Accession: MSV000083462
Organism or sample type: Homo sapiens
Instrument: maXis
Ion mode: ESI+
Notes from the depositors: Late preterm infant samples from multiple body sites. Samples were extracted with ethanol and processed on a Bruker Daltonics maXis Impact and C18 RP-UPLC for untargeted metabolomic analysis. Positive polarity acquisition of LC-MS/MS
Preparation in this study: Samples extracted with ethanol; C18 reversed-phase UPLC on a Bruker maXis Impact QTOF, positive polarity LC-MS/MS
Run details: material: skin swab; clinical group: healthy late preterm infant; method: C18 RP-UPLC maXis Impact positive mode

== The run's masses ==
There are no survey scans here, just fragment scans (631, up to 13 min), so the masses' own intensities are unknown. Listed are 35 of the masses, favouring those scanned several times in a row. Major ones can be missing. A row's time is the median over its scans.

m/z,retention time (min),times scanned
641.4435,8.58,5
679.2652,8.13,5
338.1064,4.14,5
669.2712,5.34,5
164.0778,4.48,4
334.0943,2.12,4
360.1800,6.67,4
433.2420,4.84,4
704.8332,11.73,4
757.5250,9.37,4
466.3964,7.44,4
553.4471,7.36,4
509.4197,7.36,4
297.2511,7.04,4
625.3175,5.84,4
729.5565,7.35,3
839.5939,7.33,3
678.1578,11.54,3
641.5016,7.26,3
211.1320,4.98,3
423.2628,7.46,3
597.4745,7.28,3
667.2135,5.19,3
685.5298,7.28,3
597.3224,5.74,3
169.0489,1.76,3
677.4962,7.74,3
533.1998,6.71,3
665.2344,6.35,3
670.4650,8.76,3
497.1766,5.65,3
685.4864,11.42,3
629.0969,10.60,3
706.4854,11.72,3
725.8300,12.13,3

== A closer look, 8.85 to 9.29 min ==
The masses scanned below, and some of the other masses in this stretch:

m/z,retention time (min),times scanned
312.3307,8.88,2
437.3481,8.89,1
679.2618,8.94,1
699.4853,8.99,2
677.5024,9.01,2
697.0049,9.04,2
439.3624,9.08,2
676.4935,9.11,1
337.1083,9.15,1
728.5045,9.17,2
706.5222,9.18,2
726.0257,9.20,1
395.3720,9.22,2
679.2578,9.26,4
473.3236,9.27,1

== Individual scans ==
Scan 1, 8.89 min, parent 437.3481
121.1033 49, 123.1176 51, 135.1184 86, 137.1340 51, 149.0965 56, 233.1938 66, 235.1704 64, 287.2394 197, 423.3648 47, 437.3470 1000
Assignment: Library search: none. No confident formula. Low-mass fragments fit 137.1340 C10H17+, 135.1184 C10H15+, 123.1176 C9H15+, 121.1033 C9H13+.

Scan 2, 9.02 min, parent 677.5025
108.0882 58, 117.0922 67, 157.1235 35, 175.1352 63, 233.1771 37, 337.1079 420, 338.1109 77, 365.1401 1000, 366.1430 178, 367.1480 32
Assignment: Tentative composition C37H70N2NaO7+. A better scan would help confirm this.

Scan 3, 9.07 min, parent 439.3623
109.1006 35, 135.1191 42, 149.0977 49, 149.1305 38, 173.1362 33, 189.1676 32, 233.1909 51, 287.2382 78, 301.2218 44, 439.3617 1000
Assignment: Composition C30H47O2+; not identified further. A better scan would help confirm this.

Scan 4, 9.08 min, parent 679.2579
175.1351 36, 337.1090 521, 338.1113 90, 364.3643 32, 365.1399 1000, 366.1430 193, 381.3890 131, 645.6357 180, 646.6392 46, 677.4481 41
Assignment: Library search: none. Ranked ion formulas (unconfirmed): C33H43O15+ 0.30.

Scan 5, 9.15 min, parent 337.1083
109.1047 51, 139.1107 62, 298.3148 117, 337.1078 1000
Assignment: Tentative composition C18H18NaO5+. A better scan would help confirm this.

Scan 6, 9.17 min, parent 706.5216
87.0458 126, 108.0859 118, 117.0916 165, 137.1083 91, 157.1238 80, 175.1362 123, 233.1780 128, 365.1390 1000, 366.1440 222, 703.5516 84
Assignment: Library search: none. No confident formula. Low-mass fragments fit 137.1083 C8H13N2+, 87.0458 C4H7O2+.

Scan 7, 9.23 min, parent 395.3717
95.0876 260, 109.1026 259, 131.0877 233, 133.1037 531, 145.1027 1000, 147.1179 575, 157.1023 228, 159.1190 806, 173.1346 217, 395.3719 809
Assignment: Tentative composition C29H47+. Likely class: Steroids and steroid derivatives. A better scan would help confirm this.
Structure candidates, most likely first: Ikshusterol, CCC(CCC(C)C1CCC2C3C(O)C=C4CC(O)CCC4(C)C3CCC12C)C(C)C as [M+H-2H2O]+ 0.15 | Stigmast-4-ene-3,6-diol, CCC(CCC(C)C1CCC2C3CC(O)C4=CC(O)CCC4(C)C3CCC12C)C(C)C as [M+H-2H2O]+ 0.04 | CCC(CCC(C)C1CCC2C3C=CC4=CC=CCC4(C)C3CCC12C)C(C)C as [M+H]+ 0.03 | not listed 0.78
Peaks: 95.0876 C7H11+ | 109.1026 C8H13+ | 131.0877 C10H11+ | 145.1027 C11H13+ | 147.1179 C11H15+ | 157.1023 C12H13+ | 159.1190 C12H15+ | 173.1346 C13H17+ | 395.3719 C29H47+ precursor

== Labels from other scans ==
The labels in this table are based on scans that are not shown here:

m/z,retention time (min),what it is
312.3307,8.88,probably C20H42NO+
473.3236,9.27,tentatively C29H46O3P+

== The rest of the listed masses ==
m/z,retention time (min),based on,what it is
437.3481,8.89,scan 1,unlabelled
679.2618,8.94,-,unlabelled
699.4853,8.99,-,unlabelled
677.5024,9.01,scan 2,tentatively C37H70N2NaO7+
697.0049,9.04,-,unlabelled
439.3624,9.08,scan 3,probably C30H47O2+
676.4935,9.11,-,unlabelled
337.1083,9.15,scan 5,tentatively C18H18NaO5+
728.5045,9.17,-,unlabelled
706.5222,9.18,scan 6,unlabelled
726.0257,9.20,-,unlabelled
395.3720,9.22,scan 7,tentatively C29H47+
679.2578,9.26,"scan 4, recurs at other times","unlabelled (perhaps background, or a peak's tail)"